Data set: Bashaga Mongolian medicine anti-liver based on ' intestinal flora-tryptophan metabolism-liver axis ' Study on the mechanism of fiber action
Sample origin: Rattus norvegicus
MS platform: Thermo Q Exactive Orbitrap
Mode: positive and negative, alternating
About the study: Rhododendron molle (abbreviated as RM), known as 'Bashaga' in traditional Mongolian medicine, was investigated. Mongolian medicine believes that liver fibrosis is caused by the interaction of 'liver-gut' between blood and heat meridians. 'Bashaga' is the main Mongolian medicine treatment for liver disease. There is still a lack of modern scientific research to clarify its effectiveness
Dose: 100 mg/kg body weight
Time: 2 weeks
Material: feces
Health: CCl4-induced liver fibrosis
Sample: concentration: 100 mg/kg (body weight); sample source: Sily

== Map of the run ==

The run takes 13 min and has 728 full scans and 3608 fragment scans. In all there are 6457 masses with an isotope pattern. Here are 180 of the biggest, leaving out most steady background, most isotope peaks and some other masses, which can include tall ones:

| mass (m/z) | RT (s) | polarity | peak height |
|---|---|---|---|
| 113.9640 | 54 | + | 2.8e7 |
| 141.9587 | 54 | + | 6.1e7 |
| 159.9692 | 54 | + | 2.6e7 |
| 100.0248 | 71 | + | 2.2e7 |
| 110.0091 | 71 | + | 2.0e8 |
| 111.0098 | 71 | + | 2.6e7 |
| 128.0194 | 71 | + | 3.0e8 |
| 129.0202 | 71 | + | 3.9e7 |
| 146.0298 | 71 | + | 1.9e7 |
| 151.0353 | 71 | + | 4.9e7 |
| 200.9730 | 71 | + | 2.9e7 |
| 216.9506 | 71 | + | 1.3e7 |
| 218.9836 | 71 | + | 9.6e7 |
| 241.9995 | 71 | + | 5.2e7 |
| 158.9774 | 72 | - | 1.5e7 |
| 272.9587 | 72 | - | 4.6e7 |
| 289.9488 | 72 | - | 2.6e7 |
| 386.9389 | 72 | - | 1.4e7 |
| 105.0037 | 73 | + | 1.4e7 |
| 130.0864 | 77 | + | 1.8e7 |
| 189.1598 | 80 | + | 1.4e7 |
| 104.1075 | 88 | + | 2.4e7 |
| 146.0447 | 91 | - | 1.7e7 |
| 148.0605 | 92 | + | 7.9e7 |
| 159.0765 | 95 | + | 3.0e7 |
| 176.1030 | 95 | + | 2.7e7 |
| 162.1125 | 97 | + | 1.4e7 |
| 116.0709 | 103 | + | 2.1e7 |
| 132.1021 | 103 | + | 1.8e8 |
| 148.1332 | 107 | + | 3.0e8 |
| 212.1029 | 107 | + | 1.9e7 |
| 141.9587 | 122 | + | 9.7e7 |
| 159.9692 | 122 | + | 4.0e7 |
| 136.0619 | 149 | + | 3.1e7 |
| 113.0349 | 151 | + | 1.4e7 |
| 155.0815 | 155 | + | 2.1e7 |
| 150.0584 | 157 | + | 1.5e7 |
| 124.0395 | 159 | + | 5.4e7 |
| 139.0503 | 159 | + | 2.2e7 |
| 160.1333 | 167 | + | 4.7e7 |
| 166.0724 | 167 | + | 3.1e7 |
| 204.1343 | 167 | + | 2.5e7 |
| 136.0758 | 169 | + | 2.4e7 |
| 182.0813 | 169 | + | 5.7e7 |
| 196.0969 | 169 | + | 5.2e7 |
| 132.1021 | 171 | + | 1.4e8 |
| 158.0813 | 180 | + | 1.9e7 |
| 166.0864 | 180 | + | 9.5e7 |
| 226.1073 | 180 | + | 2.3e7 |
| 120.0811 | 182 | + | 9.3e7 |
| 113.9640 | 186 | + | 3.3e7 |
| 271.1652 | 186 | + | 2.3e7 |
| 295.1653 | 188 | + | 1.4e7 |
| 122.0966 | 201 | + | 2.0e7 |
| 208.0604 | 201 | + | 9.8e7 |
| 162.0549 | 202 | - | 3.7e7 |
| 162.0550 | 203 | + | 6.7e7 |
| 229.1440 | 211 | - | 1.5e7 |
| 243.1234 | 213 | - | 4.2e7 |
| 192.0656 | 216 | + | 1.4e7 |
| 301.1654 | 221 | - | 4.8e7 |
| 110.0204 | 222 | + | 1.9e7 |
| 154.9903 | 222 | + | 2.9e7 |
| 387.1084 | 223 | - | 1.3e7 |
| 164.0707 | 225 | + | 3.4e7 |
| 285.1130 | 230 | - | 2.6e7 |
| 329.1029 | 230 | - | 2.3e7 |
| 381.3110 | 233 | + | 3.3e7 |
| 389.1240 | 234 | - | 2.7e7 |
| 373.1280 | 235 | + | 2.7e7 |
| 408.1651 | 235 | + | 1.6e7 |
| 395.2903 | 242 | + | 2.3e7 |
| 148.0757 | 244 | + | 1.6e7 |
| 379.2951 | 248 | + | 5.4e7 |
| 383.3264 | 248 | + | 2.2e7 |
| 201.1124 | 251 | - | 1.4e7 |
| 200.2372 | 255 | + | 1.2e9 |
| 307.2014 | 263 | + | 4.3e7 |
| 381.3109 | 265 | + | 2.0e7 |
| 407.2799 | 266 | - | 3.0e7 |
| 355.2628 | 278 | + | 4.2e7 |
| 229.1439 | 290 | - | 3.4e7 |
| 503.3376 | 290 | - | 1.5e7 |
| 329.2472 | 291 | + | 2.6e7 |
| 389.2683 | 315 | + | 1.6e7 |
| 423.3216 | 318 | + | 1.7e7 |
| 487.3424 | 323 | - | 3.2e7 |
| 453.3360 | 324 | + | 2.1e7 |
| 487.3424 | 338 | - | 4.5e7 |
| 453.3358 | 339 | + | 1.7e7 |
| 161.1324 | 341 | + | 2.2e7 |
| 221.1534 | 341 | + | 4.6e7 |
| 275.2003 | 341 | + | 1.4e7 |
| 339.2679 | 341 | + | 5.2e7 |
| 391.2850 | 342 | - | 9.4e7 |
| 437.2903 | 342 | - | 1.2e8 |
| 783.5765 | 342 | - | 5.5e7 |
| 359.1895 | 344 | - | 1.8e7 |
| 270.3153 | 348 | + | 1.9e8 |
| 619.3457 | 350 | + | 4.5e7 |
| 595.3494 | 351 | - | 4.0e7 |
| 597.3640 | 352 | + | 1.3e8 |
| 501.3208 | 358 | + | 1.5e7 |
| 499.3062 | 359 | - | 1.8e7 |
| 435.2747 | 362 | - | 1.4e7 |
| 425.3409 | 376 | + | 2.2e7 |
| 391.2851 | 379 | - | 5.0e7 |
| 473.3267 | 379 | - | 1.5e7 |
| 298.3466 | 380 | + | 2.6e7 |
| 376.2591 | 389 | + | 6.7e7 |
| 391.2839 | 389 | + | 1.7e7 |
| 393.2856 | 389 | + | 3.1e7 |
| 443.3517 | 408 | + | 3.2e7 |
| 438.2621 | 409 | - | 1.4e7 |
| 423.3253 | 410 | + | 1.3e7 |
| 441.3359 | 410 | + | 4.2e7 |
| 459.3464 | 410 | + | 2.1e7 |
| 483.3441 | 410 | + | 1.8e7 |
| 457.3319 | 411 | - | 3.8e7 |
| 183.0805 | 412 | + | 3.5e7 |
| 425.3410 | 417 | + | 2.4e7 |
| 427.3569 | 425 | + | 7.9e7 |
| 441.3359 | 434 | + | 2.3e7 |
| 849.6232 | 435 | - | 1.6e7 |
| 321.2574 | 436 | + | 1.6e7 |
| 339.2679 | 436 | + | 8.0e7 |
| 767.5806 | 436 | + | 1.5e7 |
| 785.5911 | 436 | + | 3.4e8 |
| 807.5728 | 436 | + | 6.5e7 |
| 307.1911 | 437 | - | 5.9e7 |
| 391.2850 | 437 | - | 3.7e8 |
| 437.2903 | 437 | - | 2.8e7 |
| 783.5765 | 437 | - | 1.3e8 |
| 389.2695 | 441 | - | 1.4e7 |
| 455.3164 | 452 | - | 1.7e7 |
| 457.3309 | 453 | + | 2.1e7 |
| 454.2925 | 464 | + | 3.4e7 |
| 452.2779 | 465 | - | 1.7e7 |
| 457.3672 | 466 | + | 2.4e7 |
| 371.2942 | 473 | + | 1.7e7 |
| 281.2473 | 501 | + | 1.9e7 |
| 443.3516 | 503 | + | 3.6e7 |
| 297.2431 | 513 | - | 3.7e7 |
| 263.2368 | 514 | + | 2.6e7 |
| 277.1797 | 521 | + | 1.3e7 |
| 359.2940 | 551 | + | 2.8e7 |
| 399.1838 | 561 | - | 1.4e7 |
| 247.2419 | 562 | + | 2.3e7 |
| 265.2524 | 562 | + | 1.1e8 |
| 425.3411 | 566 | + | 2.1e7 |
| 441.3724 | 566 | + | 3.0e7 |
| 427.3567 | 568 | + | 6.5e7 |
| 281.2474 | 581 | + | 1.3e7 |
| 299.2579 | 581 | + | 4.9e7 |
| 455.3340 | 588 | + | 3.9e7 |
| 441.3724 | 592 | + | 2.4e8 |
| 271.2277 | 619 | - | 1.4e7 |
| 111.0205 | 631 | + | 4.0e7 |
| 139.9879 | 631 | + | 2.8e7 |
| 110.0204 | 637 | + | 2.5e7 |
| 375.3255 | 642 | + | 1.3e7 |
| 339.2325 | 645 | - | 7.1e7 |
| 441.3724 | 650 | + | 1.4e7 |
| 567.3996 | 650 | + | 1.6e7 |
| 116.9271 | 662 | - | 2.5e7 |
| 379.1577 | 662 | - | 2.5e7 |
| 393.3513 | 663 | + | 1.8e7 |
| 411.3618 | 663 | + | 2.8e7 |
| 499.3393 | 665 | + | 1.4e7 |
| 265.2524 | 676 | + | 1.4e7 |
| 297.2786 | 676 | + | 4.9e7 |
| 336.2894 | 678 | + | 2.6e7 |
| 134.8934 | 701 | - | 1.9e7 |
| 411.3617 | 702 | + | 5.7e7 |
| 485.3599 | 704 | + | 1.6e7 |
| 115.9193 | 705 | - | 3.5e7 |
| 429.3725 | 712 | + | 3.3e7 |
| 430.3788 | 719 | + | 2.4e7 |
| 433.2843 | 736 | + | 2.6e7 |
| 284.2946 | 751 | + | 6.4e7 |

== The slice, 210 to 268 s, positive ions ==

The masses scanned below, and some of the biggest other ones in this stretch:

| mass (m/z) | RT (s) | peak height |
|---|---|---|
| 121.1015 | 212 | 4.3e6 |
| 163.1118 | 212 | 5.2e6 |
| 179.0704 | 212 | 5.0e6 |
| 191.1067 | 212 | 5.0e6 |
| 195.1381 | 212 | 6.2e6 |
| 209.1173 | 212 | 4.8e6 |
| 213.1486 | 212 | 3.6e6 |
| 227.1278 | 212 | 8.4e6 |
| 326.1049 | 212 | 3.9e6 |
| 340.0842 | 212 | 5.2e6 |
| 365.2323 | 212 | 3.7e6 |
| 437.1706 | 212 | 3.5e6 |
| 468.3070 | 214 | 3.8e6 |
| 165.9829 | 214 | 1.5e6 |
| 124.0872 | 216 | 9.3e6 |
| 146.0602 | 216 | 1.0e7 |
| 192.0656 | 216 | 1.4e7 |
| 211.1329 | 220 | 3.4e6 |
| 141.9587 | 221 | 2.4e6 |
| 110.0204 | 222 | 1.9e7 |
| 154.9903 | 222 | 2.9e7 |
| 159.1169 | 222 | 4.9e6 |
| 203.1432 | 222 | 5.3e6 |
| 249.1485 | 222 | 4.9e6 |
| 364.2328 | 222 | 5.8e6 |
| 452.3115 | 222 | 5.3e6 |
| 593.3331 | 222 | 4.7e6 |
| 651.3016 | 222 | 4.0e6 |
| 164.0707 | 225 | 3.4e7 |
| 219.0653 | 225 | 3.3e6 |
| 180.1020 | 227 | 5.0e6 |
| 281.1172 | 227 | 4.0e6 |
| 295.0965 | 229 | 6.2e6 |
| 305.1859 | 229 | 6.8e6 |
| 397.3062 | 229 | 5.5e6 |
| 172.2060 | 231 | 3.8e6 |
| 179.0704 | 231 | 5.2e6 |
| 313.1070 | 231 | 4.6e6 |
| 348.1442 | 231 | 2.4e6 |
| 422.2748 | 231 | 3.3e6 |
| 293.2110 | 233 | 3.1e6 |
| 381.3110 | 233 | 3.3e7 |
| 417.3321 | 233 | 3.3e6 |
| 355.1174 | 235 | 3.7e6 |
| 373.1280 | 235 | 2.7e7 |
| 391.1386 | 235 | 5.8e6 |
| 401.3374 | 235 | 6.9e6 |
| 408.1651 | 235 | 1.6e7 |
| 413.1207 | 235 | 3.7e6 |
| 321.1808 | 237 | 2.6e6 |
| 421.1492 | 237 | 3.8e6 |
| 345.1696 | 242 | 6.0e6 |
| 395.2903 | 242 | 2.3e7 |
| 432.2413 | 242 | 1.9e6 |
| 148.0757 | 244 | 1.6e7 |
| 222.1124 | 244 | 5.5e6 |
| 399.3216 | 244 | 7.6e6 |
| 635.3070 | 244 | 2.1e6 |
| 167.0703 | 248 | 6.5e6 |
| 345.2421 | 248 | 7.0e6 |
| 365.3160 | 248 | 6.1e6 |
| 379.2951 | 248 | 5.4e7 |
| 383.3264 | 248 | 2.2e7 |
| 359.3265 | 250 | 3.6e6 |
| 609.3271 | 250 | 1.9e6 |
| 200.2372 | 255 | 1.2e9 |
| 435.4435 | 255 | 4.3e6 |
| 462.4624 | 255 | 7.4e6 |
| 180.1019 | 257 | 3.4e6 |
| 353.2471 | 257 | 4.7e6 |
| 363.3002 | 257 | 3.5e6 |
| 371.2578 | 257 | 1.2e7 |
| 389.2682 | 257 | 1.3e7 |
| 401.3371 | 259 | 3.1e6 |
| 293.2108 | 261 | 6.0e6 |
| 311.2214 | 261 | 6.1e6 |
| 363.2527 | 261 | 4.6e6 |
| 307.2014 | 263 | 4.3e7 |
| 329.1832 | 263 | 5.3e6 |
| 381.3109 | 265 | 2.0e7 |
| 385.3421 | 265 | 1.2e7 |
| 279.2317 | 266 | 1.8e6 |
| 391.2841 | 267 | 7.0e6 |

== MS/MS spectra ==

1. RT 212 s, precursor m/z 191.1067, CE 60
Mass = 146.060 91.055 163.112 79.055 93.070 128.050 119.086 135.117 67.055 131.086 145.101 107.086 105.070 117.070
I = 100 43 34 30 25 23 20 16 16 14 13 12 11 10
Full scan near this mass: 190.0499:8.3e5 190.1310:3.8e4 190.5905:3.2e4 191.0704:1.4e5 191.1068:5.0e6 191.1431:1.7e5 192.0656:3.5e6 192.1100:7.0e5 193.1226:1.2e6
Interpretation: Composition C12H15O2+; not identified further. Confidence 1.00.
Peaks: m/z 163.112 C11H15O+ (CO lost); m/z 145.101 C11H13+ (CH2O2 lost); m/z 135.117 C10H15+ (C2O2 lost); m/z 131.086 C10H11+ (C2H4O2 lost); m/z 119.086 C9H11+ (C3H4O2 lost); m/z 117.070 C9H9+ (C3H6O2 lost); m/z 107.086 C8H11+ (C4H4O2 lost); m/z 105.070 C8H9+ (C4H6O2 lost); m/z 93.070 C7H9+ (C5H6O2 lost); m/z 91.055 C7H7+; m/z 79.055 C6H7+; m/z 67.055 C5H7+

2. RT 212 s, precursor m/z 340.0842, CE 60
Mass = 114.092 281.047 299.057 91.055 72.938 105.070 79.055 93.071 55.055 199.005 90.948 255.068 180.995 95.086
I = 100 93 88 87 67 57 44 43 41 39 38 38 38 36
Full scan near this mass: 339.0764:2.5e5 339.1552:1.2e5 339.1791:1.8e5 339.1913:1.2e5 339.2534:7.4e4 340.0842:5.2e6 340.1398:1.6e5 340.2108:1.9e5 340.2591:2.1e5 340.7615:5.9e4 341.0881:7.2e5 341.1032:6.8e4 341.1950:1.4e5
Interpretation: Probably not a sample metabolite as such: iron adduct ion, FeC14H22NO5+. Confidence 0.72.

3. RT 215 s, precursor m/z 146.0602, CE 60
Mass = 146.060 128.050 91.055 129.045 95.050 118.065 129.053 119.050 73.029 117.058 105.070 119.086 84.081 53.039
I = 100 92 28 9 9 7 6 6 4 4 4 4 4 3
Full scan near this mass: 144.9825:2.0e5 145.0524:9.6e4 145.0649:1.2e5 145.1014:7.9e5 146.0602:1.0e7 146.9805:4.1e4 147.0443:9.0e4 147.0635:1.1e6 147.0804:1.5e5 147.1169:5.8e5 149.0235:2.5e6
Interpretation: Composition C9H8NO+; not identified further. Confidence 1.00. Class: Isoquinolines and derivatives. May be an in-source fragment.
Peaks: m/z 146.060 C9H8NO+ precursor; m/z 128.050 C9H6N+ (H2O lost); m/z 119.050 C8H7O+ (HCN lost); m/z 118.065 C8H8N+ (CO lost); m/z 91.055 C7H7+ (C2HNO lost)

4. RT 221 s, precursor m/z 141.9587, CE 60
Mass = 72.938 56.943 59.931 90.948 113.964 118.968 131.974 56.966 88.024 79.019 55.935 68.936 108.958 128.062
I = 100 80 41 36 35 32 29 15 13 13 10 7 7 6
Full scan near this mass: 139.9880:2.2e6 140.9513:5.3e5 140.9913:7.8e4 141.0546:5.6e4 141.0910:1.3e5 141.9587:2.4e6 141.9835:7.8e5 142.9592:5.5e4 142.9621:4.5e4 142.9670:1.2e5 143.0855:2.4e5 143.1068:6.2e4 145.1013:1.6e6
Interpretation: Likely inorganic or metal-containing ion. Confidence 0.80.

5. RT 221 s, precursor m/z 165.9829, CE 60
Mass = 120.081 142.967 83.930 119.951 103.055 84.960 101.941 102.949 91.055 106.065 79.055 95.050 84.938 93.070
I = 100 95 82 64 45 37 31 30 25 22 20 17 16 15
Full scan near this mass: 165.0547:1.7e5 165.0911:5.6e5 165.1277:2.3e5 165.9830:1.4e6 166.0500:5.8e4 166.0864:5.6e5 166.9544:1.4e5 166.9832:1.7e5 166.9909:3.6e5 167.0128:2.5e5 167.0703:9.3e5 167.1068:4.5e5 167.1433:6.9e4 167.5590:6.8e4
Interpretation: Probably not a sample metabolite as such: chromium adduct ion, CrC4H6N2O2+. Confidence 0.81.

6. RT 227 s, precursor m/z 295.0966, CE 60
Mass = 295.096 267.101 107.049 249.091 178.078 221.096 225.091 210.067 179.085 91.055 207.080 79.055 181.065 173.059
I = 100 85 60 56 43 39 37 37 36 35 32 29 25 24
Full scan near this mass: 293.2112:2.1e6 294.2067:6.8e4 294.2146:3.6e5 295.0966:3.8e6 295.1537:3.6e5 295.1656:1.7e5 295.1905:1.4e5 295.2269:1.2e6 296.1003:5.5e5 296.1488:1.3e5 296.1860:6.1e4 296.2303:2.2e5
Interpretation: Composition C18H15O4+; not identified further. Confidence 0.99.
Peaks: m/z 295.096 C18H15O4+ precursor; m/z 221.096 C16H13O+ (C2H2O3 lost); m/z 207.080 C15H11O+ (C3H4O3 lost); m/z 181.065 C13H9O+; m/z 179.085 C14H11+; m/z 178.078 C14H10+•; m/z 173.059 C11H9O2+; m/z 107.049 C7H7O+; m/z 91.055 C7H7+; m/z 79.055 C6H7+

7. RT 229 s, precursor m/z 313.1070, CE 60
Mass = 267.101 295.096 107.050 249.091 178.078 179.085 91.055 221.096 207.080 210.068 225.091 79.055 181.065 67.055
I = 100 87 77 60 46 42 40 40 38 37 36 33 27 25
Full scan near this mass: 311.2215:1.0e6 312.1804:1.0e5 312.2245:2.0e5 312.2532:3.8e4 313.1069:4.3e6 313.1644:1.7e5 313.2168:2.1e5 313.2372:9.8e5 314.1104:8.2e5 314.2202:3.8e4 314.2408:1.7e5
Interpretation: Ion C18H17O5+, likely [M+H]+ of C18H16O5; structure open. Confidence 0.82.
Peaks: m/z 221.096 C16H13O+ (C2H4O4 lost); m/z 210.068 C14H10O2+•; m/z 207.080 C15H11O+; m/z 181.065 C13H9O+; m/z 179.085 C14H11+; m/z 178.078 C14H10+•; m/z 107.050 C7H7O+; m/z 91.055 C7H7+; m/z 79.055 C6H7+; m/z 67.055 C5H7+

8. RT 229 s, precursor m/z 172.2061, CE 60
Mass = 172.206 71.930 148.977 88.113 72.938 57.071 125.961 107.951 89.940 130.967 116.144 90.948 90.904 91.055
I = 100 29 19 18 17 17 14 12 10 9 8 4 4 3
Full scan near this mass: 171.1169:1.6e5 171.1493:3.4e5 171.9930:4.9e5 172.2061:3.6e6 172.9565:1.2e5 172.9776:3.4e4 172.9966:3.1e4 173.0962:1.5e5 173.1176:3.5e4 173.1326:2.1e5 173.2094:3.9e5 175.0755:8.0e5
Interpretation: Best ion formula, uncertain: C11H26N+.

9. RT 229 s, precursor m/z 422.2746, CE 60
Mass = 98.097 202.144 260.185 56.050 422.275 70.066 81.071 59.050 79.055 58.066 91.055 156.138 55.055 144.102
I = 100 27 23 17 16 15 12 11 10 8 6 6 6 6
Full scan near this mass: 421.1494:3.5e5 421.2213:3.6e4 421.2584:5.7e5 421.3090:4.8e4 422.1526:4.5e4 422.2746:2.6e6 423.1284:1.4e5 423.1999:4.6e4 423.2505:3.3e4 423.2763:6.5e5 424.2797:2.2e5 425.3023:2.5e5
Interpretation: Ranked ion formulas (unconfirmed): C20H40NO8+, score 0.67. Under C20H40NO8+: peaks explained: 202.144 C10H20NO3+, 156.138 C9H18NO+, 91.055 C7H7+, 81.071 C6H9+, 79.055 C6H7+, 59.050 C3H7O+, 55.055 C4H7+. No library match.

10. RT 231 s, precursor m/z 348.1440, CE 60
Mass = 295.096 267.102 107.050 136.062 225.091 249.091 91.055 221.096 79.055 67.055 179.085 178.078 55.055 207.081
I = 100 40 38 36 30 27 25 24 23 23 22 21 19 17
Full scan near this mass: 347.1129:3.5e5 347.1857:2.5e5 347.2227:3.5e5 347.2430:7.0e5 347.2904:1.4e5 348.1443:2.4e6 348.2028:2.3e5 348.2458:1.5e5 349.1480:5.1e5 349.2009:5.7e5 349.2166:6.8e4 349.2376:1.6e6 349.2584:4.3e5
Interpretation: Composition C18H22NO6+; not identified further. Confidence 0.95.
Peaks: m/z 267.102 C17H15O3+; m/z 225.091 C15H13O2+; m/z 221.096 C16H13O+; m/z 207.081 C15H11O+; m/z 179.085 C14H11+; m/z 178.078 C14H10+•; m/z 107.050 C7H7O+; m/z 91.055 C7H7+; m/z 79.055 C6H7+; m/z 67.055 C5H7+; m/z 55.055 C4H7+

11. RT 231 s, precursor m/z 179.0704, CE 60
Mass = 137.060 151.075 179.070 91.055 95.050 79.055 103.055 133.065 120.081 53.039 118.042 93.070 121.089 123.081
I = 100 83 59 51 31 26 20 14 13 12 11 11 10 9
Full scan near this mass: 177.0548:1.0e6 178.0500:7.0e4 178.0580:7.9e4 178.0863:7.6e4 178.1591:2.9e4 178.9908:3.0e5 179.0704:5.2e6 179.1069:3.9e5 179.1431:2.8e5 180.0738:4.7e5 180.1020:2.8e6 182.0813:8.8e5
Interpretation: Neutral losses: CO to 151.075, C2H2O to 137.060, CH2O2 to 133.065, C3H2O3 to 93.070. Small ions: 123.081 C8H11O+, 103.055 C8H7+, 95.050 C6H7O+, 93.070 C7H9+, 91.055 C7H7+, 79.055 C6H7+. Possible markers: 91.055 (benzyl or tropylium). No confident formula. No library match.

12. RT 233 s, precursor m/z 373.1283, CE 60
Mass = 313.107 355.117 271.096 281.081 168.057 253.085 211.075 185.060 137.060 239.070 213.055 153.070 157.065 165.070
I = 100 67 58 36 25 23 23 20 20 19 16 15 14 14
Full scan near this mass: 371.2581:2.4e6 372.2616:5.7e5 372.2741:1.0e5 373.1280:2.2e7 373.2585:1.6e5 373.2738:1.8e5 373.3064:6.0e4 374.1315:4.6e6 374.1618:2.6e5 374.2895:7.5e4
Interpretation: Composition C20H21O7+; not identified further. This ion alone may not settle the call.

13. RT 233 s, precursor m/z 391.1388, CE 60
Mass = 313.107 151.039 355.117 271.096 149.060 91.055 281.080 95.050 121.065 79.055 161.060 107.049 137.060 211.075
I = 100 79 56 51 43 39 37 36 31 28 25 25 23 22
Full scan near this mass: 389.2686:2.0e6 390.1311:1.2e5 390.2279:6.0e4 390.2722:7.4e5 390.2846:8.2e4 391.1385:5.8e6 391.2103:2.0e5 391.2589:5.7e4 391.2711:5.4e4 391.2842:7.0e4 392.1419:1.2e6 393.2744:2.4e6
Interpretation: Best ion formula, uncertain: C20H23O8+. Confidence 0.69.
Peaks: m/z 161.060 C10H9O2+; m/z 151.039 C8H7O3+; m/z 149.060 C9H9O2+; m/z 137.060 C8H9O2+; m/z 121.065 C8H9O+; m/z 107.049 C7H7O+; m/z 95.050 C6H7O+; m/z 91.055 C7H7+; m/z 79.055 C6H7+

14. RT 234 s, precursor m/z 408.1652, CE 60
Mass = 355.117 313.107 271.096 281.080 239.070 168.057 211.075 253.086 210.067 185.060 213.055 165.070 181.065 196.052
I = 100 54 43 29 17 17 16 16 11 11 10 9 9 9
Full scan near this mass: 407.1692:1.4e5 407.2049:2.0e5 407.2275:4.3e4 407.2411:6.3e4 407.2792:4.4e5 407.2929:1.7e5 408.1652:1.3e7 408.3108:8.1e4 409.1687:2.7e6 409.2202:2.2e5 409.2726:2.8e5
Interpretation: Elutes with scan 13, and the two masses fit one molecule, C20H22O8, as [M+H]+ there and [M+NH4]+ here. That would make the ion C20H26NO8+.

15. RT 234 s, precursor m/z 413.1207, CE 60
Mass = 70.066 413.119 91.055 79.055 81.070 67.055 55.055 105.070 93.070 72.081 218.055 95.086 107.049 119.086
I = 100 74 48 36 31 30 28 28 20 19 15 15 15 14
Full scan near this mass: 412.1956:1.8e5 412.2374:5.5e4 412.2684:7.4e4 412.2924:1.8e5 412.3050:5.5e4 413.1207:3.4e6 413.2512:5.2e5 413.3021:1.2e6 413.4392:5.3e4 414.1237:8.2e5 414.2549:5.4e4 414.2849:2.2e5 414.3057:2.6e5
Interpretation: Comes out with scan 14, and the two masses fit one molecule, C20H22O8, as [M+NH4]+ there and [M+Na]+ here. From this scan alone: Small ions: 119.086 C9H11+, 107.049 C7H7O+, 105.070 C8H9+, 95.086 C7H11+, 93.070 C7H9+, 91.055 C7H7+, 81.070 C6H9+, 79.055 C6H7+, 72.081 C4H10N+, 70.066 C4H8N+. Possible markers: 91.055 (benzyl or tropylium), 70.066 (proline immonium). No confident formula. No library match.

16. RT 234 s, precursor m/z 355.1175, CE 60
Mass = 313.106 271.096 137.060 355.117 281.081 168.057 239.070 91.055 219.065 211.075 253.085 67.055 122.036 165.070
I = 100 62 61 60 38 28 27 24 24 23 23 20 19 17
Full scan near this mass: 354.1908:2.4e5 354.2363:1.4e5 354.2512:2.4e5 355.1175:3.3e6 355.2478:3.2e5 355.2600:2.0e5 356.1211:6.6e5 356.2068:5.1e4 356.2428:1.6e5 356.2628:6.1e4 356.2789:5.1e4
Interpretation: Elutes with scan 14, and the two masses fit one molecule, C20H22O8, as [M+NH4]+ there and [M+H-2H2O]+ here. Without that clue: Small ions: 91.055 C7H7+, 67.055 C5H7+. Possible markers: 91.055 (benzyl or tropylium). No confident formula. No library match.

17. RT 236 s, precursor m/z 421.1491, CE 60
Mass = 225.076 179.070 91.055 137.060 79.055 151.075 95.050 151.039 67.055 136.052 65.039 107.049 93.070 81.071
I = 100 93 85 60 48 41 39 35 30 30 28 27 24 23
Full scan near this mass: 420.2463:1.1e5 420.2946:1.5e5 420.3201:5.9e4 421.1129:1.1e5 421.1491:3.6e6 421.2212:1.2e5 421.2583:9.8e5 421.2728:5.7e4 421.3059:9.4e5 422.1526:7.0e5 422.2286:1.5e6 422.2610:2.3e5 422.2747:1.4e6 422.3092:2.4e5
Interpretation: Best ion formula, uncertain: C21H25O9+. Confidence 0.65.
Peaks: m/z 179.070 C10H11O3+; m/z 151.075 C9H11O2+; m/z 151.039 C8H7O3+; m/z 137.060 C8H9O2+; m/z 136.052 C8H8O2+•; m/z 107.049 C7H7O+; m/z 95.050 C6H7O+; m/z 93.070 C7H9+; m/z 91.055 C7H7+; m/z 81.071 C6H9+; m/z 79.055 C6H7+; m/z 67.055 C5H7+; m/z 65.039 C5H5+

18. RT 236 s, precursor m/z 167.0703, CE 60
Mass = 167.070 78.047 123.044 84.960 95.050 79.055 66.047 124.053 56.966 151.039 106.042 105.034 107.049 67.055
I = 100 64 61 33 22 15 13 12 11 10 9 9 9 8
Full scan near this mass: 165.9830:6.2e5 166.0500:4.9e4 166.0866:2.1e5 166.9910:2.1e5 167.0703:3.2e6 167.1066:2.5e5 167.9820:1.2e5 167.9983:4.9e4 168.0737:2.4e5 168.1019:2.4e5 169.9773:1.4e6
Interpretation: Composition C9H11O3+; not identified further. Confidence 0.99.
Peaks: m/z 167.070 C9H11O3+ precursor; m/z 151.039 C8H7O3+ (CH4 lost); m/z 124.053 C7H8O2+•; m/z 123.044 C7H7O2+ (C2H4O lost); m/z 107.049 C7H7O+ (C2H4O2 lost); m/z 106.042 C7H6O+•; m/z 105.034 C7H5O+ (C2H6O2 lost); m/z 95.050 C6H7O+ (C3H4O2 lost); m/z 79.055 C6H7+ (C3H4O3 lost); m/z 78.047 C6H6+•; m/z 67.055 C5H7+

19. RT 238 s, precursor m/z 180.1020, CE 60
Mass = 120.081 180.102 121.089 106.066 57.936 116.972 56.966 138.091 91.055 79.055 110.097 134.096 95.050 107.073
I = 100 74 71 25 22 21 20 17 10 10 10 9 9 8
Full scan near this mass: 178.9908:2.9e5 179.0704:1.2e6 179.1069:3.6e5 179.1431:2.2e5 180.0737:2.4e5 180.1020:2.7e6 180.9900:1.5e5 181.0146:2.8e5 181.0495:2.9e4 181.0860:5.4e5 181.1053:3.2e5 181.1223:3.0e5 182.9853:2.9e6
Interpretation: Composition C10H14NO2+; not identified further. Confidence 0.98.
Peaks: m/z 180.102 C10H14NO2+ precursor; m/z 138.091 C8H12NO+ (C2H2O lost); m/z 134.096 C9H12N+ (CH2O2 lost); m/z 121.089 C8H11N+•; m/z 120.081 C8H10N+ (C2H4O2 lost); m/z 110.097 C7H12N+ (C3H2O2 lost); m/z 106.066 C7H8N+ (C3H6O2 lost); m/z 95.050 C6H7O+ (C4H7NO lost); m/z 91.055 C7H7+ (C3H7NO2 lost); m/z 79.055 C6H7+

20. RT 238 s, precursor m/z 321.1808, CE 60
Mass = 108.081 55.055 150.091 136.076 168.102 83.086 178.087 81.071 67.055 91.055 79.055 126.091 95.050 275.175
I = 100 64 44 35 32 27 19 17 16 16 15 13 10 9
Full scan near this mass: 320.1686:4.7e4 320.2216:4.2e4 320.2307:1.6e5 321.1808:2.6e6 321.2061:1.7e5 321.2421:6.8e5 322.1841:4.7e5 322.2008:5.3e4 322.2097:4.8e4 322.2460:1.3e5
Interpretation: Best ion formula, uncertain: C17H25N2O4+. Confidence 0.65.
Peaks: m/z 178.087 C10H12NO2+; m/z 168.102 C9H14NO2+; m/z 150.091 C9H12NO+; m/z 136.076 C8H10NO+; m/z 126.091 C7H12NO+; m/z 108.081 C7H10N+; m/z 95.050 C6H7O+; m/z 91.055 C7H7+; m/z 83.086 C6H11+; m/z 81.071 C6H9+; m/z 79.055 C6H7+; m/z 67.055 C5H7+; m/z 55.055 C4H7+

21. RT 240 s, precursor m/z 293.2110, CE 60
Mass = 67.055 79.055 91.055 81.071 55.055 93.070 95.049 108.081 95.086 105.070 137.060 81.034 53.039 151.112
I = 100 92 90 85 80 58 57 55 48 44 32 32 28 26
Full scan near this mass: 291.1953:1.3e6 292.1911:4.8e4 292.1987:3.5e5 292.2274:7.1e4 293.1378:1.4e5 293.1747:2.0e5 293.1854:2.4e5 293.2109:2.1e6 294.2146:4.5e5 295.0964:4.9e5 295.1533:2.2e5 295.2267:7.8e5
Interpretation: Composition C18H29O3+; not identified further. Confidence 1.00.
Peaks: m/z 151.112 C10H15O+; m/z 137.060 C8H9O2+; m/z 105.070 C8H9+; m/z 95.086 C7H11+; m/z 95.049 C6H7O+; m/z 93.070 C7H9+; m/z 91.055 C7H7+; m/z 81.071 C6H9+; m/z 81.034 C5H5O+; m/z 79.055 C6H7+; m/z 67.055 C5H7+; m/z 55.055 C4H7+; m/z 53.039 C4H5+

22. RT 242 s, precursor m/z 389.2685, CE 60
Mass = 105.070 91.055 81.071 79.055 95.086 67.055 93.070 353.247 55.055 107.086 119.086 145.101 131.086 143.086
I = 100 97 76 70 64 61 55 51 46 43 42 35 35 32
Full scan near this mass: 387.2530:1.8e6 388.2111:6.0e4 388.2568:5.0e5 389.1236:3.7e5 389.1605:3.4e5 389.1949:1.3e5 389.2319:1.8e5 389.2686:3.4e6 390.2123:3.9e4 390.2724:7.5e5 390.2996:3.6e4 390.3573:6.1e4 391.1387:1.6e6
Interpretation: Composition C24H37O4+; not identified further. Confidence 0.99.
Peaks: m/z 145.101 C11H13+; m/z 143.086 C11H11+; m/z 131.086 C10H11+; m/z 119.086 C9H11+; m/z 107.086 C8H11+; m/z 105.070 C8H9+; m/z 95.086 C7H11+; m/z 93.070 C7H9+; m/z 91.055 C7H7+; m/z 81.071 C6H9+; m/z 79.055 C6H7+; m/z 67.055 C5H7+; m/z 55.055 C4H7+

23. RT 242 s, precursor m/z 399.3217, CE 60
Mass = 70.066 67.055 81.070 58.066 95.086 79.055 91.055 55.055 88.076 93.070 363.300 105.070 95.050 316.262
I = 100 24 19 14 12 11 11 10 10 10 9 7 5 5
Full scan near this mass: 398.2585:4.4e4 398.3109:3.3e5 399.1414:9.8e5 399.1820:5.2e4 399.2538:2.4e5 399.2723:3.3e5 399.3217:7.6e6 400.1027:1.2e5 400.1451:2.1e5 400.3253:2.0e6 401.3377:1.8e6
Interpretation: Ion C22H43N2O4+, likely [M+H]+ of C22H42N2O4; structure open. Confidence 0.89.
Peaks: m/z 105.070 C8H9+; m/z 95.086 C7H11+; m/z 95.050 C6H7O+; m/z 93.070 C7H9+; m/z 91.055 C7H7+; m/z 88.076 C4H10NO+; m/z 81.070 C6H9+; m/z 79.055 C6H7+; m/z 70.066 C4H8N+; m/z 67.055 C5H7+; m/z 58.066 C3H8N+; m/z 55.055 C4H7+

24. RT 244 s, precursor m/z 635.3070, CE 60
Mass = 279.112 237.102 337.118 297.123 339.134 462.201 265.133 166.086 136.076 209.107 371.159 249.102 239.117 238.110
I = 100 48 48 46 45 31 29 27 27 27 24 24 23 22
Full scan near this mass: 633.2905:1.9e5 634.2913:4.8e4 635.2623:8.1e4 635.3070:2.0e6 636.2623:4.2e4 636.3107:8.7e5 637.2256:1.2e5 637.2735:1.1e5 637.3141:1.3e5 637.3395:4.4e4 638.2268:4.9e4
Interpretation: No confident formula. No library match.

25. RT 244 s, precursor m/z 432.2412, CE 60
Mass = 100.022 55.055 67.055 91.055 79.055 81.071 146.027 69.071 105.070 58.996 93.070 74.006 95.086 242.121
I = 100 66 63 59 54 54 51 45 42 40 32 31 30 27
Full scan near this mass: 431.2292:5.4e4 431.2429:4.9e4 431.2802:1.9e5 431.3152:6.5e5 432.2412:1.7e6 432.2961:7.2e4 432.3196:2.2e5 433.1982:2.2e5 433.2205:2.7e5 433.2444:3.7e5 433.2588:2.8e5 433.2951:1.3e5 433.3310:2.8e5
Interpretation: Small ions: 105.070 C8H9+, 95.086 C7H11+, 93.070 C7H9+, 91.055 C7H7+, 81.071 C6H9+, 79.055 C6H7+, 69.071 C5H9+, 67.055 C5H7+. Possible markers: 91.055 (benzyl or tropylium). No confident formula. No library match.

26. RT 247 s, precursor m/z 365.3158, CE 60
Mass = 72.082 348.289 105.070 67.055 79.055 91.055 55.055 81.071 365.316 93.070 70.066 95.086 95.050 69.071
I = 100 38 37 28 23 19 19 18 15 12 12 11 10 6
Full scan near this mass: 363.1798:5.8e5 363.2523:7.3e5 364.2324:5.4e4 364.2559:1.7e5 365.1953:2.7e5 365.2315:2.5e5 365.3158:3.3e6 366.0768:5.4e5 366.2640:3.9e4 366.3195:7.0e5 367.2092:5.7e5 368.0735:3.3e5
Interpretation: A weak lead: FA 18:3;O amide of putrescine, C22H40N2O2, [M+H]+. Confidence 0.81.
Peaks: m/z 365.316 C22H41N2O2+ precursor; m/z 105.070 C8H9+; m/z 95.086 C7H11+; m/z 95.050 C6H7O+; m/z 93.070 C7H9+; m/z 91.055 C7H7+; m/z 81.071 C6H9+; m/z 79.055 C6H7+; m/z 72.082 C4H10N+; m/z 70.066 C4H8N+; m/z 69.071 C5H9+; m/z 67.055 C5H7+; m/z 55.055 C4H7+

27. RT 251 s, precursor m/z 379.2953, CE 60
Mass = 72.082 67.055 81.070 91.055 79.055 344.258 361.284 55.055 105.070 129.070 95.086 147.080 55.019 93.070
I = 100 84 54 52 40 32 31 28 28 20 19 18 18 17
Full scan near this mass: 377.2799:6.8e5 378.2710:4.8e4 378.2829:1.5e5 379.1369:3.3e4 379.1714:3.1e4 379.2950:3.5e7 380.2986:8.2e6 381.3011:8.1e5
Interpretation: Best ion formula, uncertain: C22H39N2O3+. This scan alone may not settle the call. Confidence 0.76.
Peaks: m/z 147.080 C10H11O+; m/z 129.070 C10H9+; m/z 105.070 C8H9+; m/z 95.086 C7H11+; m/z 93.070 C7H9+; m/z 91.055 C7H7+; m/z 81.070 C6H9+; m/z 79.055 C6H7+; m/z 72.082 C4H10N+; m/z 67.055 C5H7+; m/z 55.055 C4H7+; m/z 55.019 C3H3O+

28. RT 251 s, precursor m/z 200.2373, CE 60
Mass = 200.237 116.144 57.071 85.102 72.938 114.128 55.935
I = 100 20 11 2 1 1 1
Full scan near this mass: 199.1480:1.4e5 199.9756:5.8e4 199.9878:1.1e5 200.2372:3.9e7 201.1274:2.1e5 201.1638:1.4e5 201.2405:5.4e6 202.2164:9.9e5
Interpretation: Composition C13H30N+; not identified further. Confidence 1.00.
Peaks: m/z 200.237 C13H30N+ precursor; m/z 116.144 C7H18N+ (C6H12 lost); m/z 114.128 C7H16N+ (C6H14 lost); m/z 85.102 C6H13+; m/z 57.071 C4H9+

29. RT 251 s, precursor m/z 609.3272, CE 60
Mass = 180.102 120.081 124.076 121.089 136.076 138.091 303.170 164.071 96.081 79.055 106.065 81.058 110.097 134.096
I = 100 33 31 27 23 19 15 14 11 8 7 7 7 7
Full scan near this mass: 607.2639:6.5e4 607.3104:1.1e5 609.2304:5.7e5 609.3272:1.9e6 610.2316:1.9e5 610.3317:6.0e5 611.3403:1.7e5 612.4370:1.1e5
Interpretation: Best ion formula, uncertain: C33H45N4O7+. This spectrum alone may not be enough to confirm it. Confidence 0.56.
Peaks: m/z 180.102 C10H14NO2+; m/z 164.071 C9H10NO2+; m/z 138.091 C8H12NO+; m/z 136.076 C8H10NO+; m/z 134.096 C9H12N+; m/z 124.076 C7H10NO+; m/z 121.089 C8H11N+•; m/z 120.081 C8H10N+; m/z 110.097 C7H12N+; m/z 106.065 C7H8N+; m/z 96.081 C6H10N+; m/z 79.055 C6H7+

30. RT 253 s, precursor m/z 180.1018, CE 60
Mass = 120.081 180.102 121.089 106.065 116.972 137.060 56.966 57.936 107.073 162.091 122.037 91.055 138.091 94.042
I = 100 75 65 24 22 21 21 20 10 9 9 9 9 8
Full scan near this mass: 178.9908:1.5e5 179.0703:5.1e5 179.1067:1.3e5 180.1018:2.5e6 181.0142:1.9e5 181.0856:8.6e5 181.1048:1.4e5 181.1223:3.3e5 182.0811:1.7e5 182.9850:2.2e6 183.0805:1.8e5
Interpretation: Composition C10H14NO2+; not identified further. Confidence 0.98.
Peaks: m/z 180.102 C10H14NO2+ precursor; m/z 162.091 C10H12NO+ (H2O lost); m/z 138.091 C8H12NO+ (C2H2O lost); m/z 137.060 C8H9O2+ (C2H5N lost); m/z 121.089 C8H11N+•; m/z 120.081 C8H10N+ (C2H4O2 lost); m/z 106.065 C7H8N+ (C3H6O2 lost); m/z 91.055 C7H7+ (C3H7NO2 lost)

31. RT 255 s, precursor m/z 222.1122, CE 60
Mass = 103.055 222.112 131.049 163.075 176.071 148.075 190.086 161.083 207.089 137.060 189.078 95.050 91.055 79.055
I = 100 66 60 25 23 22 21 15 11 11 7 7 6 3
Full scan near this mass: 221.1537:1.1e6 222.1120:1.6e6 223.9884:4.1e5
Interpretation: Composition C12H16NO3+; not identified further. Confidence 0.99.
Peaks: m/z 222.112 C12H16NO3+ precursor; m/z 207.089 C11H13NO3+•; m/z 190.086 C11H12NO2+ (CH4O lost); m/z 176.071 C10H10NO2+ (C2H6O lost); m/z 163.075 C10H11O2+ (C2H5NO lost); m/z 161.083 C10H11NO+•; m/z 148.075 C9H10NO+ (C3H6O2 lost); m/z 137.060 C8H9O2+ (C4H7NO lost); m/z 131.049 C9H7O+ (C3H9NO2 lost); m/z 103.055 C8H7+; m/z 95.050 C6H7O+; m/z 91.055 C7H7+
Candidates for C12H15NO3 [M+H]+, with the chance of each: N-[3-(4-hydroxy-3-methoxyphenyl)prop-2-enyl]acetamide, COc1cc(C=CCNC(C)=O)ccc1O 0.28; other 0.72

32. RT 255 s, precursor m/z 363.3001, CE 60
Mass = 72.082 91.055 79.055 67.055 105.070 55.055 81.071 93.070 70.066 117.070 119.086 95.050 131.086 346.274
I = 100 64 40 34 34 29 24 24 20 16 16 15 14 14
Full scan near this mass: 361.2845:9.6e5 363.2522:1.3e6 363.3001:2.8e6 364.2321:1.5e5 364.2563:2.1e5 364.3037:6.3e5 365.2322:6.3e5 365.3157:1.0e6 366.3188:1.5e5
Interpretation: Best ion formula, uncertain: C22H39N2O2+. This scan alone may not settle the call. Confidence 0.72.
Peaks: m/z 131.086 C10H11+; m/z 119.086 C9H11+; m/z 117.070 C9H9+; m/z 105.070 C8H9+; m/z 95.050 C6H7O+; m/z 93.070 C7H9+; m/z 91.055 C7H7+; m/z 81.071 C6H9+; m/z 79.055 C6H7+; m/z 72.082 C4H10N+; m/z 70.066 C4H8N+; m/z 67.055 C5H7+; m/z 55.055 C4H7+

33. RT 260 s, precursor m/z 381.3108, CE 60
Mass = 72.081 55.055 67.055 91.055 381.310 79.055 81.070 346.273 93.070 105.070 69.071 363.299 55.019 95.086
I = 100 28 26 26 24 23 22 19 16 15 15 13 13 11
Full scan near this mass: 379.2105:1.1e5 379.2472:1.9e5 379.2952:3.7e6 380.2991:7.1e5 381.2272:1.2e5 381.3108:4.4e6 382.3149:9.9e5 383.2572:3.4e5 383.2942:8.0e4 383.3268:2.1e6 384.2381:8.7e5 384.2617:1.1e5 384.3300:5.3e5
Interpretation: Best ion formula, uncertain: C22H41N2O3+. Confidence 0.88.
Peaks: m/z 381.310 C22H41N2O3+ precursor; m/z 105.070 C8H9+; m/z 95.086 C7H11+; m/z 93.070 C7H9+; m/z 91.055 C7H7+; m/z 81.070 C6H9+; m/z 79.055 C6H7+; m/z 72.081 C4H10N+; m/z 69.071 C5H9+; m/z 67.055 C5H7+; m/z 55.055 C4H7+; m/z 55.019 C3H3O+

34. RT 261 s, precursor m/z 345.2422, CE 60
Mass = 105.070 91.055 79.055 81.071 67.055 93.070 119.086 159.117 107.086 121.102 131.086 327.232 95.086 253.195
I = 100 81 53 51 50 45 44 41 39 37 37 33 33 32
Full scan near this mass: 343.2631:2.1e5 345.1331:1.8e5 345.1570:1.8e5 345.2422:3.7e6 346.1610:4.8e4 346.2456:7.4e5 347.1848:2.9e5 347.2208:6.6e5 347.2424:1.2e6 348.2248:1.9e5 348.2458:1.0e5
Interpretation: Composition C22H33O3+; not identified further. Confidence 0.99.
Peaks: m/z 159.117 C12H15+; m/z 131.086 C10H11+; m/z 121.102 C9H13+; m/z 119.086 C9H11+; m/z 107.086 C8H11+; m/z 105.070 C8H9+; m/z 95.086 C7H11+; m/z 93.070 C7H9+; m/z 91.055 C7H7+; m/z 81.071 C6H9+; m/z 79.055 C6H7+; m/z 67.055 C5H7+

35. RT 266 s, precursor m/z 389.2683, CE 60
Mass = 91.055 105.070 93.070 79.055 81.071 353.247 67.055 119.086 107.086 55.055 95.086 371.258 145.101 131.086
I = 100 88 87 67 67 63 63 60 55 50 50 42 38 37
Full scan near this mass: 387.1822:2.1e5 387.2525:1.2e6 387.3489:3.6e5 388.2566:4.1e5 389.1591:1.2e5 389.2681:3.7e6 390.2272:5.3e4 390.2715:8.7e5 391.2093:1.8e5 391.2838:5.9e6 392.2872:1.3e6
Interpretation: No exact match. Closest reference: Gitoxigenin, CC12CCC(O)CC1CCC1C2CCC2(C)C(C3=CC(=O)OC3)C(O)CC12O ([M+H-H2O]+ 373.2373), shifted by +16.0313 (+CH4). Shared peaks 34, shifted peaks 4. That gives C24H37O4+. The scaffold is a hypothesis.
Peaks: m/z 145.101 C11H13+; m/z 131.086 C10H11+; m/z 119.086 C9H11+; m/z 107.086 C8H11+; m/z 105.070 C8H9+; m/z 95.086 C7H11+; m/z 93.070 C7H9+; m/z 91.055 C7H7+; m/z 81.071 C6H9+; m/z 79.055 C6H7+; m/z 67.055 C5H7+

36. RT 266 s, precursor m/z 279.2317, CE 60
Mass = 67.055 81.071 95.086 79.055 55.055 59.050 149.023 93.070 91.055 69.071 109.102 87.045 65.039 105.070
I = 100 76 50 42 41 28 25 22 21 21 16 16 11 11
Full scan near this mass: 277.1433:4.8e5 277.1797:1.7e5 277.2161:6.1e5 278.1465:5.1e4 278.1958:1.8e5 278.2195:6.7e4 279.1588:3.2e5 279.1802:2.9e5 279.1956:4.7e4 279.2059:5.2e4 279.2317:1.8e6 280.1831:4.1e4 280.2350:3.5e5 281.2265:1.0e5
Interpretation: Composition C18H31O2+; not identified further. Confidence 1.00. Class: Fatty Acyls.
Peaks: m/z 109.102 C8H13+; m/z 105.070 C8H9+; m/z 95.086 C7H11+; m/z 93.070 C7H9+; m/z 91.055 C7H7+; m/z 87.045 C4H7O2+; m/z 81.071 C6H9+; m/z 79.055 C6H7+; m/z 69.071 C5H9+; m/z 67.055 C5H7+; m/z 65.039 C5H5+; m/z 59.050 C3H7O+; m/z 55.055 C4H7+

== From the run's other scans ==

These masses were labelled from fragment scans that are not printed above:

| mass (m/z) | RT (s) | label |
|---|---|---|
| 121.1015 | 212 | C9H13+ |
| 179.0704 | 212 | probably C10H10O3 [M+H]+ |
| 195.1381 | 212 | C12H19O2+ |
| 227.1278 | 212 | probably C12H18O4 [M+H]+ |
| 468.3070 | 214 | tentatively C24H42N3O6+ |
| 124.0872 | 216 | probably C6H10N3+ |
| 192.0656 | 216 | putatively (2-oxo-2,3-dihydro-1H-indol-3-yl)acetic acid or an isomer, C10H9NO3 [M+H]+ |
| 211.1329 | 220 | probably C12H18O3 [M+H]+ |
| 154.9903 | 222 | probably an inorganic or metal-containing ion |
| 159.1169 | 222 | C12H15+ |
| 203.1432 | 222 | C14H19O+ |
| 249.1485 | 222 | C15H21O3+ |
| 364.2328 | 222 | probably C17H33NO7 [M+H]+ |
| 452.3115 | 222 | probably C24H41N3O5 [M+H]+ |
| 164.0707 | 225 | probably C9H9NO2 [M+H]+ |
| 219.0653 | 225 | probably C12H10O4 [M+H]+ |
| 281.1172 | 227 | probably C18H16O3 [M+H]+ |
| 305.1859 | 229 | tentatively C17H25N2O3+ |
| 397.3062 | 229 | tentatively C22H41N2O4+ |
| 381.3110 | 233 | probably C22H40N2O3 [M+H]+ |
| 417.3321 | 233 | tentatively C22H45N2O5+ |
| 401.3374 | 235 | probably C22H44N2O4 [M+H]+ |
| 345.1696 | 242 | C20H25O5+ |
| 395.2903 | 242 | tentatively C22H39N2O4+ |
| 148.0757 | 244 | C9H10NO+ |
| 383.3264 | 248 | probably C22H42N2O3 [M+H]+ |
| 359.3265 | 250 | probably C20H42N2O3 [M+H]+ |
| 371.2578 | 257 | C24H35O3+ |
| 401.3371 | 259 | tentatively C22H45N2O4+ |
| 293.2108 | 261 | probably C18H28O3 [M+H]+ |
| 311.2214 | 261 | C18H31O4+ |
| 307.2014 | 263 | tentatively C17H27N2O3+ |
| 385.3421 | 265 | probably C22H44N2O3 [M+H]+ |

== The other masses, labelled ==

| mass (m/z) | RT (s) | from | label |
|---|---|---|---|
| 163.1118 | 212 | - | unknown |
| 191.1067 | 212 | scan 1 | C12H15O2+ |
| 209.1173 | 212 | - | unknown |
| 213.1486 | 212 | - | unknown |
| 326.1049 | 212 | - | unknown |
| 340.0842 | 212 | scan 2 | probably an iron adduct ion |
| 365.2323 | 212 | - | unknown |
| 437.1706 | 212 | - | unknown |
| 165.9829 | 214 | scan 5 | probably a chromium adduct ion |
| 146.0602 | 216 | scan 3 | C9H8NO+ |
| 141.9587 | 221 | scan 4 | probably an inorganic or metal-containing ion |
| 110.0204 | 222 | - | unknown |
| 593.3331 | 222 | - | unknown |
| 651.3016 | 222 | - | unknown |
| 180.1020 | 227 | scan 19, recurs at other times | C10H14NO2+ (perhaps background, or a peak's tail) |
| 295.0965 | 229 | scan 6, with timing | probably [M+H-H2O]+ of the molecule that gives 313.1070 (C18H16O5) |
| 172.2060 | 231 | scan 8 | tentatively C11H26N+ |
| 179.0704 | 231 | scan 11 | unknown |
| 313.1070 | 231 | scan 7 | probably C18H16O5 [M+H]+ |
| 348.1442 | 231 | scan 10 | C18H22NO6+ |
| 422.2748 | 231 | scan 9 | unknown |
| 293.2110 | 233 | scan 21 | C18H29O3+ |
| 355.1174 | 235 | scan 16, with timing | probably [M+H-2H2O]+ of the molecule that gives 408.1651 (C20H22O8) |
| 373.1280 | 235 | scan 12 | probably C20H21O7+ |
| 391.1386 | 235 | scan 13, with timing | probably [M+H]+ of the molecule that gives 408.1651 (C20H22O8) |
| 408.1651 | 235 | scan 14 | probably C20H22O8 [M+NH4]+ |
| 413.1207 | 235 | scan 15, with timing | probably [M+Na]+ of the molecule that gives 408.1651 (C20H22O8) |
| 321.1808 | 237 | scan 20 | tentatively C17H25N2O4+ |
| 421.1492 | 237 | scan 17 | tentatively C21H25O9+ |
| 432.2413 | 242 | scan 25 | unknown |
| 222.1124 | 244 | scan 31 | C12H16NO3+ |
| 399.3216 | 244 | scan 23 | probably C22H42N2O4 [M+H]+ |
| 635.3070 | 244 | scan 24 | unknown |
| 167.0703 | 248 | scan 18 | C9H11O3+ |
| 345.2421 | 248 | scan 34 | C22H33O3+ |
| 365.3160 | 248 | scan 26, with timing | tentatively FA 18:3;O amide of putrescine, C22H40N2O2 [M+H]+, though it may just be [M+H-H2O]+ of the molecule that gives 383.3264 (C22H42N2O3) |
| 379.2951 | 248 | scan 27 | tentatively C22H39N2O3+ |
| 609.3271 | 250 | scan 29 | tentatively C33H45N4O7+ |
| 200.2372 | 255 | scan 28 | C13H30N+ |
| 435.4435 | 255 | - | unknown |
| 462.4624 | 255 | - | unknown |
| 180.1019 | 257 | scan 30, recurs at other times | C10H14NO2+ (perhaps background, or a peak's tail) |
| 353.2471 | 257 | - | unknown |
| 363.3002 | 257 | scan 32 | tentatively C22H39N2O2+ |
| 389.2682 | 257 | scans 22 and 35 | C24H37O4+ |
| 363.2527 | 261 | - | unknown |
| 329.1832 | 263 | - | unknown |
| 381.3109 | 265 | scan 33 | tentatively C22H41N2O3+ |
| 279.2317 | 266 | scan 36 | C18H31O2+ |
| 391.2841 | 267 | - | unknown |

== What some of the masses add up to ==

- At 231 s, 2 masses probably come from one molecule, C18H16O5: 313.1070 [M+H]+ and 295.0965 [M+H-H2O]+.
- At 235 s, 4 masses probably come from one molecule, C20H22O8: 408.1651 [M+NH4]+, 391.1386 [M+H]+, 413.1207 [M+Na]+ and 355.1174 [M+H-2H2O]+.